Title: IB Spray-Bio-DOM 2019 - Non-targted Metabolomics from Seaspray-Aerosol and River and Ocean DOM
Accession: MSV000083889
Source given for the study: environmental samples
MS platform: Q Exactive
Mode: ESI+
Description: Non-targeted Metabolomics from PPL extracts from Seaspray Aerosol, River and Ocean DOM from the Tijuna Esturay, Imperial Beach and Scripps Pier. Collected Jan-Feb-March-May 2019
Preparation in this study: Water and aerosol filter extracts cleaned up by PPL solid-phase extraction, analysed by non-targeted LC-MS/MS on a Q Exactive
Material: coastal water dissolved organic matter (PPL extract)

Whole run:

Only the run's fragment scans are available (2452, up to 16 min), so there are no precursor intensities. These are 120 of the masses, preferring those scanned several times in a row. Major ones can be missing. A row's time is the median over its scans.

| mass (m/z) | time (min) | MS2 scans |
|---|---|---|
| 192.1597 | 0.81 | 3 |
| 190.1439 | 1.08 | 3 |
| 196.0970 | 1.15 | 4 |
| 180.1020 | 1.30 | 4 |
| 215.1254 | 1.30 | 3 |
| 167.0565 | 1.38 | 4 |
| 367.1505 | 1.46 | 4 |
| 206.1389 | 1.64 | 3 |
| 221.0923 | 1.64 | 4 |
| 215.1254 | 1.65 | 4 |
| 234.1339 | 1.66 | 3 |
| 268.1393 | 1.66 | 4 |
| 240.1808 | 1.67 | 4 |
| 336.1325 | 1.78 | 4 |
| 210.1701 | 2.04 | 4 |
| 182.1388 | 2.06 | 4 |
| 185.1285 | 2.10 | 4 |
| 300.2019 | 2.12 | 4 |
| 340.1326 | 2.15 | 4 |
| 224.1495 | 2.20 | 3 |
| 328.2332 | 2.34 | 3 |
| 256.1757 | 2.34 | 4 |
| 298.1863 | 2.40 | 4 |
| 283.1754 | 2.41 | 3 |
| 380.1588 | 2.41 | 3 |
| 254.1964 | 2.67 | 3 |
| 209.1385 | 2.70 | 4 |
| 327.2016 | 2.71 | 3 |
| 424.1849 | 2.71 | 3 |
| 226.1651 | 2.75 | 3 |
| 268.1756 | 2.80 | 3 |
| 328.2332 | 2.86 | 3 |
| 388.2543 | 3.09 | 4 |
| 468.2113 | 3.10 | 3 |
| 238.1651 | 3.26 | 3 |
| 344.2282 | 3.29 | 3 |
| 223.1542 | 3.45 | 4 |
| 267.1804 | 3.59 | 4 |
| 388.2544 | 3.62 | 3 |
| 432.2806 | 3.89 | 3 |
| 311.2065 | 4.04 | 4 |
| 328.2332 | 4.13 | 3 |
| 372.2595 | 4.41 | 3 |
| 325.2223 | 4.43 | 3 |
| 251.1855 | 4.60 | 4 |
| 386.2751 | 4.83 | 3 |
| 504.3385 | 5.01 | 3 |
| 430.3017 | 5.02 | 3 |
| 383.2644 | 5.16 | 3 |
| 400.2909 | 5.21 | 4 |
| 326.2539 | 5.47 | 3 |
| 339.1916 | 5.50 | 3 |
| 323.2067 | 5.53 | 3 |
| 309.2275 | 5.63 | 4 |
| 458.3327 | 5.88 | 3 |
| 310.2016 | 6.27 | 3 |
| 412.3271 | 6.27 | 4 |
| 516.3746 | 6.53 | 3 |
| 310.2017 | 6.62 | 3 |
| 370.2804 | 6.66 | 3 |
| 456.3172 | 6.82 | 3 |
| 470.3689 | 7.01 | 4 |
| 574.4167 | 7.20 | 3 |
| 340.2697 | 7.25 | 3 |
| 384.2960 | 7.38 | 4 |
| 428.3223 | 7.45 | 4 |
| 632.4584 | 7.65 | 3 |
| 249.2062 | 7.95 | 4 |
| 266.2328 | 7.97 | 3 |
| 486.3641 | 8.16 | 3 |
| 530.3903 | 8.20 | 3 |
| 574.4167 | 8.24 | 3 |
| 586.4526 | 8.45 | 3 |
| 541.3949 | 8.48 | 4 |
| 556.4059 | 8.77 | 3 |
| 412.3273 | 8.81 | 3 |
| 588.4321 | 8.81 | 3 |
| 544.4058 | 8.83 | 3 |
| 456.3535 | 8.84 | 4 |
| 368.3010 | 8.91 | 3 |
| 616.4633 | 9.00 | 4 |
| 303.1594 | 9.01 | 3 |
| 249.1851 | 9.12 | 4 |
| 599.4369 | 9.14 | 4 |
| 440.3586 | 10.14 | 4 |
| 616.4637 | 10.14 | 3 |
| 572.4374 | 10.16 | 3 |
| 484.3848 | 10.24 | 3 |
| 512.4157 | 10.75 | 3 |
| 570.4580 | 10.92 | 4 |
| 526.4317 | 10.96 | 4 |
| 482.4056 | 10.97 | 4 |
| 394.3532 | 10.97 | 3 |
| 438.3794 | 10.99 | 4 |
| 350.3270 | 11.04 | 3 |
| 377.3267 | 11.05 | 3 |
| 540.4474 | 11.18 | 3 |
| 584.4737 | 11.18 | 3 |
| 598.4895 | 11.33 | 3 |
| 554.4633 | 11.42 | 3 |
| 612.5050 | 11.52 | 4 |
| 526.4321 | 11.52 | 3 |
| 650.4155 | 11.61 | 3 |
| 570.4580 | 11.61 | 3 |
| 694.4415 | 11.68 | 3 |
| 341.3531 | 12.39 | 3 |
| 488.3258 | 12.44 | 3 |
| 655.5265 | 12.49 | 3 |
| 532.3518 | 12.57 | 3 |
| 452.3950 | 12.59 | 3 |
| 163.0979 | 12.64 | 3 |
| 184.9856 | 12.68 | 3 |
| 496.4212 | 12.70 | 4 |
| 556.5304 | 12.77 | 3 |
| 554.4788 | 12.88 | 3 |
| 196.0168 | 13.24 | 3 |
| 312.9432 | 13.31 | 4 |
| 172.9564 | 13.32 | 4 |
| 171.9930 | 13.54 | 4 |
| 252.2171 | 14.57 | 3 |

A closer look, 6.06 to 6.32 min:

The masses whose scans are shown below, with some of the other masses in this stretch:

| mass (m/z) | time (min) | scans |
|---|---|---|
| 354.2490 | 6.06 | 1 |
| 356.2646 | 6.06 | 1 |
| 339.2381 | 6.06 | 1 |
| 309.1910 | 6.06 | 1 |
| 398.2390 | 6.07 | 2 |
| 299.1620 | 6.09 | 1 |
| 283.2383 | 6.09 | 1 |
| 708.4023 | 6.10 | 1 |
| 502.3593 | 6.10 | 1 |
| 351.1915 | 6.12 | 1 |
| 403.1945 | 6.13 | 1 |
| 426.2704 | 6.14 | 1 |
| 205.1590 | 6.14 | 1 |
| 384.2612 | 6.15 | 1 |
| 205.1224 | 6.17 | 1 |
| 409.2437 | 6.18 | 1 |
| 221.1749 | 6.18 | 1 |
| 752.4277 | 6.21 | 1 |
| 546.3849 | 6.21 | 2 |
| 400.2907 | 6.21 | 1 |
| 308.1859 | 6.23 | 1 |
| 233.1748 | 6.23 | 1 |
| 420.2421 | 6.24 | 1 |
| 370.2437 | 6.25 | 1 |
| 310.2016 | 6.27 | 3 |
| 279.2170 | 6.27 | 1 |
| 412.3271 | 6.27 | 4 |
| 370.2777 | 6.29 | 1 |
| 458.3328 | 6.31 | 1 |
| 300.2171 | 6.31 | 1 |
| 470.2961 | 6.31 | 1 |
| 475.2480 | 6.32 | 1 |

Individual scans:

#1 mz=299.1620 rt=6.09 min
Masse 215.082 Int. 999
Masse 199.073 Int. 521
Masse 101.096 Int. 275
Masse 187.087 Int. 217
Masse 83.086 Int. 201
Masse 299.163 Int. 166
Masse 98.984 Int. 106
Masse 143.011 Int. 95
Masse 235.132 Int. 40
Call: Ion formula probably C12H28O6P+.

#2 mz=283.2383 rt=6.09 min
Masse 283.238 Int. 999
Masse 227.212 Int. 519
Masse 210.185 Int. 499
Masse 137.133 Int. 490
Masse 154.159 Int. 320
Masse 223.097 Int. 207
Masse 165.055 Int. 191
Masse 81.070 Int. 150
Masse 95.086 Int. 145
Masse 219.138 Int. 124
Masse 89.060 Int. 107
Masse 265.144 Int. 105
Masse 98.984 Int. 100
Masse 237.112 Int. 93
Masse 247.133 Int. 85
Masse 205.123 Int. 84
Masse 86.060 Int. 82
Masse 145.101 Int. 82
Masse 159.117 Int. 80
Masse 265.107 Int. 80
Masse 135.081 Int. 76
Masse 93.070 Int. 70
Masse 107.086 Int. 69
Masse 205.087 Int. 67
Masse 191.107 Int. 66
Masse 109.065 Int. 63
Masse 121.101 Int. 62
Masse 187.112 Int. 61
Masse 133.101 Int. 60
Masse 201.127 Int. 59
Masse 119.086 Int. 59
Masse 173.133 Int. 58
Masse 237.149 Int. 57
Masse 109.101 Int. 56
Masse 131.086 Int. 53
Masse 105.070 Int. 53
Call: [M+H]+ of C16H30N2O2; a weak lead is CCC(=O)NCC1(C)CC(NC(=O)CC)CC(C)(C)C1 or something close to it. Estimated probability 0.51.
Structure candidates for C16H30N2O2 [M+H]+, most likely first:
- CCC(=O)NCC1(C)CC(NC(=O)CC)CC(C)(C)C1 29%
- not listed 71%
Annotated peaks:
- 81.070 = C6H9+
- 86.060 = C4H8NO+
- 93.070 = C7H9+
- 95.086 = C7H11+
- 105.070 = C8H9+
- 107.086 = C8H11+
- 109.065 = C7H9O+
- 109.101 = C8H13+
- 119.086 = C9H11+
- 121.101 = C9H13+
- 131.086 = C10H11+
- 135.081 = C9H11O+
- 137.133 = C10H17+
- 145.101 = C11H13+
- 154.159 = C10H20N+
- 173.133 = C13H17+
- 210.185 = C13H24NO+
- 227.212 = C13H27N2O+
- 283.238 = C16H31N2O2+ (precursor)

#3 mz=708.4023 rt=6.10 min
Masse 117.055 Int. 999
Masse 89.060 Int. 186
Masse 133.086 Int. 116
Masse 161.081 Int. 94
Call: [M+NH4]+ of C30H58O17; a weak lead is COC(=O)COCCOCCOCCOCCOCCOCCOCCOCCOCCOCCOCCOCCOCC(=O)OC or something close to it. Estimated probability 0.52. Likely class: Carboxylic acids and derivatives.
Structure candidates for C30H58O17 [M+NH4]+, most likely first:
- COC(=O)COCCOCCOCCOCCOCCOCCOCCOCCOCCOCCOCCOCCOCC(=O)OC 41%
- O=C(O)CCOCCOCCOCCOCCOCCOCCOCCOCCOCCOCCOCCOCCOCCC(=O)O 30%
- not listed 29%
Annotated peaks:
- 89.060 = C4H9O2+
- 117.055 = C5H9O3+
- 161.081 = C7H13O4+

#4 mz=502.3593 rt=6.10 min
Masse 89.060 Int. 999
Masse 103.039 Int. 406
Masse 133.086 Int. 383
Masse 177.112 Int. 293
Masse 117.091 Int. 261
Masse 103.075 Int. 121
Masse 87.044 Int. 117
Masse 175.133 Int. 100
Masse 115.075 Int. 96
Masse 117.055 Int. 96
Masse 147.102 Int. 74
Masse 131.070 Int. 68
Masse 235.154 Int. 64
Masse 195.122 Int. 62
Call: Likely formula C23H48O10 ([M+NH4]+, ion C23H52NO10+). Estimated probability 0.87. Likely class: Organooxygen compounds.
Structure candidates for C23H48O10 [M+NH4]+, most likely first:
- CC(CO)OCC(C)OCC(C)OCC(C)OCC(C)OCCOCCOCCOCCO (in silico) 9%
- CC(O)COC(C)COC(C)COC(C)COC(C)COCCOCCOCCOCCO (in silico) 8%
- not listed 83%
Annotated peaks:
- 87.044 = C4H7O2+
- 89.060 = C4H9O2+
- 103.039 = C4H7O3+
- 103.075 = C5H11O2+
- 115.075 = C6H11O2+
- 117.055 = C5H9O3+
- 117.091 = C6H13O2+
- 131.070 = C6H11O3+
- 147.102 = C7H15O3+
- 175.133 = C9H19O3+
- 177.112 = C8H17O4+
- 195.122 = C8H19O5+
- 235.154 = C11H23O5+

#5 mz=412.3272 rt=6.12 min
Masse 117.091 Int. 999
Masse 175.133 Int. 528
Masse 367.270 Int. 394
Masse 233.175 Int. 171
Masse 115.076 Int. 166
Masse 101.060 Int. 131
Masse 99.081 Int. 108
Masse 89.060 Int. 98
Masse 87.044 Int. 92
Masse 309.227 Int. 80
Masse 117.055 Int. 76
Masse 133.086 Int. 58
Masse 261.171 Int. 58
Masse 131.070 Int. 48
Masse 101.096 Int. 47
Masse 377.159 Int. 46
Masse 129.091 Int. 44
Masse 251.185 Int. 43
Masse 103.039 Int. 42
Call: Ion formula probably C20H46NO7+. Estimated probability 0.59.
Structure candidates for C20H42O7 [M+NH4]+, most likely first:
- CCOCC(C)OCC(C)OCC(C)OCC(C)OCC(C)OCC(C)O 32%
- CCOC(C)COC(C)COC(C)COC(C)COC(C)COC(C)CO 15%
- not listed 53%
Annotated peaks:
- 87.044 = C4H7O2+
- 89.060 = C4H9O2+
- 99.081 = C6H11O+
- 101.060 = C5H9O2+
- 101.096 = C6H13O+
- 103.039 = C4H7O3+
- 115.076 = C6H11O2+
- 117.055 = C5H9O3+
- 117.091 = C6H13O2+
- 129.091 = C7H13O2+
- 131.070 = C6H11O3+
- 175.133 = C9H19O3+
- 251.185 = C12H27O5+
- 309.227 = C15H33O6+
- 367.270 = C18H39O7+

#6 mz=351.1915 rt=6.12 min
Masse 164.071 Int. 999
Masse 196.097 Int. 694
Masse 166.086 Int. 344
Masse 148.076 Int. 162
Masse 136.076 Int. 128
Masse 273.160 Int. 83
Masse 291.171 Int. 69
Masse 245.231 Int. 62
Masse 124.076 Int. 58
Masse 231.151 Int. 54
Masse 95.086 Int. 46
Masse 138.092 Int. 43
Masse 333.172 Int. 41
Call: Ion formula probably C18H27N2O5+. Estimated probability 0.75.
Annotated peaks:
- 95.086 = C7H11+
- 124.076 = C7H10NO+
- 136.076 = C8H10NO+
- 138.092 = C8H12NO+
- 148.076 = C9H10NO+
- 164.071 = C9H10NO2+
- 166.086 = C9H12NO2+
- 196.097 = C10H14NO3+
- 273.160 = C16H21N2O2+
- 291.171 = C16H23N2O3+

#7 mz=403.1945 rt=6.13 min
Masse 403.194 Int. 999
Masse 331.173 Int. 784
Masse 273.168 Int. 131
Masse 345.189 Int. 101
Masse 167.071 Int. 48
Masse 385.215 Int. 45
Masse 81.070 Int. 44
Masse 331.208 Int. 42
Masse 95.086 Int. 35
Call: Likely formula C17H32O9 ([M+Na]+, ion C17H32NaO9+). This scan alone may not settle the call. Estimated probability 0.76.
Structure candidates for C17H32O9 [M+Na]+, most likely first:
- C=CCOCCOCCOCCOCCOCCOCCOCC(=O)O 15%
- C=COCCOCCOCCOCCOCCOCCOCCC(=O)O 9%
- C=CC(=O)OCCOCCOCCOCCOCCOCCOCCO 3%
- not listed 73%
Annotated peaks:
- 81.070 = C6H9+
- 95.086 = C7H11+
- 167.071 = C9H11O3+
- 273.168 = C12H26NaO5+
- 331.173 = C14H28NaO7+
- 345.189 = C15H30NaO7+
- 403.194 = C17H32NaO9+ (precursor)

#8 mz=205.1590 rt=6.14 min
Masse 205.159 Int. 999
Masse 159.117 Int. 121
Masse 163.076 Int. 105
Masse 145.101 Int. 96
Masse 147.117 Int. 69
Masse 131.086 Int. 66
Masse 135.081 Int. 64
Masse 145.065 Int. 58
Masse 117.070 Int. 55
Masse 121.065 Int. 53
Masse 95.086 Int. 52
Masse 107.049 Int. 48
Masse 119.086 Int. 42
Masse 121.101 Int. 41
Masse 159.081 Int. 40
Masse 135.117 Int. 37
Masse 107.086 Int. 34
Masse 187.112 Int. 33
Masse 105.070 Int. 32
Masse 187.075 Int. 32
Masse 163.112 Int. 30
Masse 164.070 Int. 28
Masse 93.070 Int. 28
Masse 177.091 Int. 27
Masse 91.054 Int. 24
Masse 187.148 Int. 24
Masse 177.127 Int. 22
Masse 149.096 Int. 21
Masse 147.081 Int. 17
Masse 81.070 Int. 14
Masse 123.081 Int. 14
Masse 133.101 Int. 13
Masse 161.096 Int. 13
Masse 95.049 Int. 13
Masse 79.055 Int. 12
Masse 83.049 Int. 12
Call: The ion is C14H21O+. Estimated probability 1.00.
Annotated peaks:
- 79.055 = C6H7+
- 81.070 = C6H9+
- 83.049 = C5H7O+
- 91.054 = C7H7+
- 93.070 = C7H9+
- 95.049 = C6H7O+
- 95.086 = C7H11+
- 105.070 = C8H9+
- 107.049 = C7H7O+
- 107.086 = C8H11+
- 117.070 = C9H9+
- 119.086 = C9H11+
- 121.065 = C8H9O+
- 121.101 = C9H13+
- 123.081 = C8H11O+
- 131.086 = C10H11+
- 135.081 = C9H11O+
- 135.117 = C10H15+
- 145.101 = C11H13+
- 147.081 = C10H11O+
- 147.117 = C11H15+
- 149.096 = C10H13O+
- 159.117 = C12H15+
- 161.096 = C11H13O+
- 163.112 = C11H15O+
- 177.127 = C12H17O+
- 187.148 = C14H19+
- 205.159 = C14H21O+ (precursor)

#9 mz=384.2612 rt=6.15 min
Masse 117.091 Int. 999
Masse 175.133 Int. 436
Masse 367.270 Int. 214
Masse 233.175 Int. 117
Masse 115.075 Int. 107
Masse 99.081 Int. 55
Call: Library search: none. Formula: undetermined. Small ions: 117.091 C6H13O2+, 115.075 C6H11O2+, 99.081 C6H11O+.

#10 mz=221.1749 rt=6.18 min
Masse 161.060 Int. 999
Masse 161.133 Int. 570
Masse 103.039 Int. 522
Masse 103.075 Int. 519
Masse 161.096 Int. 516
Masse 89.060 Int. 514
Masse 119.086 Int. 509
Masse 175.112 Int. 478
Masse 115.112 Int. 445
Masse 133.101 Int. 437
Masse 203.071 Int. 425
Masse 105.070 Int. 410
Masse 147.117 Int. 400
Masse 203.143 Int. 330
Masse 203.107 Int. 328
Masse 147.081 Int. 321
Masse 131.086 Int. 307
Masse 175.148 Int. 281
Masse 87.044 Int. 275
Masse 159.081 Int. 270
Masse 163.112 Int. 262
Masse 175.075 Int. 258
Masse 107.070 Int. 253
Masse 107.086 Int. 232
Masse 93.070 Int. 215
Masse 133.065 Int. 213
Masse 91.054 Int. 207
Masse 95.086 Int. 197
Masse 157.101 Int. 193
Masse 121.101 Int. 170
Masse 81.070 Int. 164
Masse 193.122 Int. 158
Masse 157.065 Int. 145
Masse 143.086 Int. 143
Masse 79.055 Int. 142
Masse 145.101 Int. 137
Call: The ion is C11H25O4+. This scan alone may not settle the call.

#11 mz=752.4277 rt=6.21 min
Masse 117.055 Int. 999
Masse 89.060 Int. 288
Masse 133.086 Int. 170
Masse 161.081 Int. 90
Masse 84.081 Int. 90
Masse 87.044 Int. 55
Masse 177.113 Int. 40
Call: Tentatively COC(=O)COCCOCCOCCOCCOCCOCCOCCOCCOCCOCCOCCOCCOCCOCC(=O)OC (C32H62O18, [M+NH4]+). Estimated probability 0.61. Likely class: Carboxylic acids and derivatives.
Structure candidates for C32H62O18 [M+NH4]+, most likely first:
- COC(=O)COCCOCCOCCOCCOCCOCCOCCOCCOCCOCCOCCOCCOCCOCC(=O)OC 61%
- O=C(O)CCOCCOCCOCCOCCOCCOCCOCCOCCOCCOCCOCCOCCOCCOCCC(=O)O 11%
- not listed 28%
Annotated peaks:
- 87.044 = C4H7O2+
- 89.060 = C4H9O2+
- 117.055 = C5H9O3+
- 161.081 = C7H13O4+
- 177.113 = C8H17O4+

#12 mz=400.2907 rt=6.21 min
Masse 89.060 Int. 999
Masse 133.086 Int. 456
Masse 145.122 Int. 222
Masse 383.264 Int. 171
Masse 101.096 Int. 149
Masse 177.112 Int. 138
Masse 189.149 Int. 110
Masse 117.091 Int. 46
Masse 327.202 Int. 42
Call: [M+NH4]+ of C18H38O8, probably CCCCOCCOCCOCCOCCOCCOCCOCCO. Estimated probability 0.72. Likely class: Organooxygen compounds.
Structure candidates for C18H38O8 [M+NH4]+, most likely first:
- CCCCOCCOCCOCCOCCOCCOCCOCCO 72%
- not listed 28%
Annotated peaks:
- 89.060 = C4H9O2+ (*CCOCCO)
- 101.096 = C6H13O+ (*CCOCCCC)
- 117.091 = C6H13O2+ (*OCCOCCCC)
- 145.122 = C8H17O2+ (*CCOCCOCCCC)
- 177.112 = C8H17O4+ (*CCOCCOCCOCCO)
- 189.149 = C10H21O3+ (*CCOCCOCCOCCCC)
- 327.202 = C14H31O8+ (*OCCOCCOCCOCCOCCOCCOCCO)
- 383.264 = C18H39O8+

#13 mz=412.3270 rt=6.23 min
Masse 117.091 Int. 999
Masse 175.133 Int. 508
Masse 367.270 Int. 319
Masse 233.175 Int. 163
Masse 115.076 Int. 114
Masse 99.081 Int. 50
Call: Ion formula probably C20H46NO7+. Estimated probability 0.59.
Structure candidates for C20H42O7 [M+NH4]+, most likely first:
- CCOCC(C)OCC(C)OCC(C)OCC(C)OCC(C)OCC(C)O 32%
- CCOC(C)COC(C)COC(C)COC(C)COC(C)COC(C)CO 15%
- not listed 53%
Annotated peaks:
- 99.081 = C6H11O+
- 115.076 = C6H11O2+
- 117.091 = C6H13O2+
- 175.133 = C9H19O3+
- 367.270 = C18H39O7+

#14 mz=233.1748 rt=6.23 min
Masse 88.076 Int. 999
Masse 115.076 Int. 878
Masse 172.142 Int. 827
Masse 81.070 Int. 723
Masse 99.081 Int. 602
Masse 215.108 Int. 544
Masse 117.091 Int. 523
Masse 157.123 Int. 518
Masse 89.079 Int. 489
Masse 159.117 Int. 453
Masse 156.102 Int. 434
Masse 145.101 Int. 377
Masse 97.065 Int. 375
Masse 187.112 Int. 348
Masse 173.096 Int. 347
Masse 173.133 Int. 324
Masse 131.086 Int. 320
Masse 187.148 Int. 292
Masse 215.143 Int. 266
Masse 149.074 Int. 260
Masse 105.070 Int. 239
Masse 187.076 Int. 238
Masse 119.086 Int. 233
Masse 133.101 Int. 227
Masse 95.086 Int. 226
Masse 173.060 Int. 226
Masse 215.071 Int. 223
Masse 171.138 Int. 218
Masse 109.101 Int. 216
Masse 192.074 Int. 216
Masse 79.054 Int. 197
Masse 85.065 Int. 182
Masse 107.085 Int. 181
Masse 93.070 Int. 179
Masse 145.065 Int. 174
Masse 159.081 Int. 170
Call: The ion is C12H25O4+. This scan alone may not settle the call.

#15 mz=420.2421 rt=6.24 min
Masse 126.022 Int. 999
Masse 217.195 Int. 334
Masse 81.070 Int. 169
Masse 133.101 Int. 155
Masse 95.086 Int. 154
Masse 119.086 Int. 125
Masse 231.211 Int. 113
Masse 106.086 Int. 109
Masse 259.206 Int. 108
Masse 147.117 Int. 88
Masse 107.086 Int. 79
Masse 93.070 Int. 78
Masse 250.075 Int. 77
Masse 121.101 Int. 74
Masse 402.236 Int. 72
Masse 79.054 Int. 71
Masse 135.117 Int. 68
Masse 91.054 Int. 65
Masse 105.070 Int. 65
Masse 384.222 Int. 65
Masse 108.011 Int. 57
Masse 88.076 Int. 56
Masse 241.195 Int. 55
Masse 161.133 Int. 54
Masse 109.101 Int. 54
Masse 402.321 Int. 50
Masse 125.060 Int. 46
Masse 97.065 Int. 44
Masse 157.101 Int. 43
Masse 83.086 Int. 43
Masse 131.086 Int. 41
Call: Likely formula C20H37NO6S ([M+H]+, ion C20H38NO6S+). Estimated probability 0.78.
Annotated peaks:
- 79.054 = C6H7+
- 81.070 = C6H9+
- 83.086 = C6H11+
- 88.076 = C4H10NO+
- 91.054 = C7H7+
- 93.070 = C7H9+
- 95.086 = C7H11+
- 97.065 = C6H9O+
- 105.070 = C8H9+
- 106.086 = C4H12NO2+
- 107.086 = C8H11+
- 108.011 = C2H6NO2S+
- 109.101 = C8H13+
- 119.086 = C9H11+
- 121.101 = C9H13+
- 125.060 = C7H9O2+
- 126.022 = C2H8NO3S+
- 131.086 = C10H11+
- 135.117 = C10H15+
- 147.117 = C11H15+
- 157.101 = C12H13+
- 161.133 = C12H17+
- 217.195 = C16H25+
- 231.211 = C17H27+
- 241.195 = C18H25+
- 250.075 = C9H16NO5S+
- 259.206 = C18H27O+
- 384.222 = C20H34NO4S+

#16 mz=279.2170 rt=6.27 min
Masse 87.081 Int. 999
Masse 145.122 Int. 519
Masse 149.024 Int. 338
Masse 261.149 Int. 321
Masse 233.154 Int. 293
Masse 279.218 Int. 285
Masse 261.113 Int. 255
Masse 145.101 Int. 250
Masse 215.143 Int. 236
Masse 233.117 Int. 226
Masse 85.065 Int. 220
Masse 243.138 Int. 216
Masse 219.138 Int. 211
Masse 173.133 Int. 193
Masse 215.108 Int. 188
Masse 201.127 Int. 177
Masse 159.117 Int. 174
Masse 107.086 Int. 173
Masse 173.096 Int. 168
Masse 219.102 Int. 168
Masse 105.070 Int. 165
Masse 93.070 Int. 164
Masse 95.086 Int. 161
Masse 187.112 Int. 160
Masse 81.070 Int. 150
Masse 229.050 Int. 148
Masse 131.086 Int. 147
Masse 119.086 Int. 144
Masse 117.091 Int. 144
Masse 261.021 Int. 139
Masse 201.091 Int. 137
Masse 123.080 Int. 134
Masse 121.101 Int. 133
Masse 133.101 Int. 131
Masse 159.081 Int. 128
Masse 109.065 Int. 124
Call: [M+H]+ of C14H30O5; a weak lead is CCOCC(C)OCC(C)OCC(C)OCC(C)O or something close to it.

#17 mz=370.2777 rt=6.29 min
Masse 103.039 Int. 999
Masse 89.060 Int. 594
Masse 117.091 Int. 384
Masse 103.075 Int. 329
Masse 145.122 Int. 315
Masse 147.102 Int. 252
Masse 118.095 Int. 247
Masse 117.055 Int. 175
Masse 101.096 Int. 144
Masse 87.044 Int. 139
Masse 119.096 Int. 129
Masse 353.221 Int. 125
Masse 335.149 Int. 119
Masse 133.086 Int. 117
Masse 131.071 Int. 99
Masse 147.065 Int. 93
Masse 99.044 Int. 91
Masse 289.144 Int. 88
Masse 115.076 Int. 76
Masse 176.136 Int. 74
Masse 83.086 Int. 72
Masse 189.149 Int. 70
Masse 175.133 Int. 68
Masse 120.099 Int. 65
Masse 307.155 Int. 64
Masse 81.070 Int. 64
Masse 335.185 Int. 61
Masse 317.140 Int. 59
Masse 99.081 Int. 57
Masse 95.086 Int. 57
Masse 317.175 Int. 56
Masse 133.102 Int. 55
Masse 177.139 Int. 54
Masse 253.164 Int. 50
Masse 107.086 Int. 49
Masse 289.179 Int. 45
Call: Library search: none. Formula: undetermined. Small ions: 147.102 C7H15O3+, 147.065 C6H11O4+, 145.122 C8H17O2+, 131.071 C6H11O3+, 117.091 C6H13O2+, 117.055 C5H9O3+, 115.076 C6H11O2+, 103.075 C5H11O2+, 103.039 C4H7O3+, 101.096 C6H13O+, 99.081 C6H11O+, 99.044 C5H7O2+, 95.086 C7H11+, 89.060 C4H9O2+, 87.044 C4H7O2+, 83.086 C6H11+, 81.070 C6H9+.

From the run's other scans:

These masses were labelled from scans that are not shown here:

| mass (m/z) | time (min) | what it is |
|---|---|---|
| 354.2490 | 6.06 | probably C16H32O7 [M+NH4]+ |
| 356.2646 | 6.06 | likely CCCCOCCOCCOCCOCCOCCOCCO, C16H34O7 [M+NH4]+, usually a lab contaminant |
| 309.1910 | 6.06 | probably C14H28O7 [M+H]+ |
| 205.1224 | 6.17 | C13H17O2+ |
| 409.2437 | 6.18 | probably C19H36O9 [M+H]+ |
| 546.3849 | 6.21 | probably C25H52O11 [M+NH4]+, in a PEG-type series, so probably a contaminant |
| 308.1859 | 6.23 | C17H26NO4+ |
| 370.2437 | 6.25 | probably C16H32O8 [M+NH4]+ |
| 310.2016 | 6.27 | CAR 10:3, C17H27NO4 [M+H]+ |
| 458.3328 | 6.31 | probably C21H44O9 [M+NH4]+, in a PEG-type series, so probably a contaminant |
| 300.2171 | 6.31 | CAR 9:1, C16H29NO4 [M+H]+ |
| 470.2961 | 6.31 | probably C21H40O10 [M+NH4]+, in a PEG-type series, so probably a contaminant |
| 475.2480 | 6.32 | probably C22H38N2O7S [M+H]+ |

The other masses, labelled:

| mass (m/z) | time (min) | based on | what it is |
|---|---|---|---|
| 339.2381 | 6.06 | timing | probably [M+H]+ of the molecule that gives 356.2646 (likely CCCCOCCOCCOCCOCCOCCOCCO), usually a lab contaminant |
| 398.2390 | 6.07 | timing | probably [M+NH4]+ of the molecule that gives 403.1945 (C17H32O9) |
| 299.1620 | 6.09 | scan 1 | tentatively C12H28O6P+ |
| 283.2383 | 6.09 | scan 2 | tentatively CCC(=O)NCC1(C)CC(NC(=O)CC)CC(C)(C)C1 or an isomer, C16H30N2O2 [M+H]+ |
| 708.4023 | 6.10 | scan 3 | tentatively COC(=O)COCCOCCOCCOCCOCCOCCOCCOCCOCCOCCOCCOCCOCC(=O)OC or an isomer, C30H58O17 [M+NH4]+, usually a lab contaminant |
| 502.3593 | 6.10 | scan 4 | probably C23H48O10 [M+NH4]+, in a PEG-type series, so probably a contaminant |
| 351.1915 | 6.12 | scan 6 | tentatively C18H27N2O5+ |
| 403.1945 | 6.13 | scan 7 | probably C17H32O9 [M+Na]+ |
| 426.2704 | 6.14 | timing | probably [M+NH4]+ of the molecule that gives 409.2437 (C19H36O9) |
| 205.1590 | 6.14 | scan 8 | C14H21O+ |
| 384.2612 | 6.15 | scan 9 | unknown |
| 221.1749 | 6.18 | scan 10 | probably C11H25O4+ |
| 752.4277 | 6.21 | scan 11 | tentatively COC(=O)COCCOCCOCCOCCOCCOCCOCCOCCOCCOCCOCCOCCOCCOCC(=O)OC, C32H62O18 [M+NH4]+, usually a lab contaminant |
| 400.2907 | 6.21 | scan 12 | likely CCCCOCCOCCOCCOCCOCCOCCOCCO, C18H38O8 [M+NH4]+, usually a lab contaminant |
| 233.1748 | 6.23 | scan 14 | probably C12H25O4+ |
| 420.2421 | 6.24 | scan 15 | probably C20H37NO6S [M+H]+ |
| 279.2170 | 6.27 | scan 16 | tentatively CCOCC(C)OCC(C)OCC(C)OCC(C)O or an isomer, C14H30O5 [M+H]+, usually a lab contaminant |
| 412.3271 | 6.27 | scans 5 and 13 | tentatively C20H46NO7+ |
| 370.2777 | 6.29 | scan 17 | unknown |

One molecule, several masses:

- At 6.06 min, 2 masses probably come from one molecule, likely CCCCOCCOCCOCCOCCOCCOCCO (C16H34O7), usually a lab contaminant: 356.2646 [M+NH4]+ and 339.2381 [M+H]+.
- At 6.13 min, 2 masses probably come from one molecule, C17H32O9: 403.1945 [M+Na]+ and 398.2390 [M+NH4]+.
- At 6.18 min, 2 masses probably come from one molecule, C19H36O9: 409.2437 [M+H]+ and 426.2704 [M+NH4]+.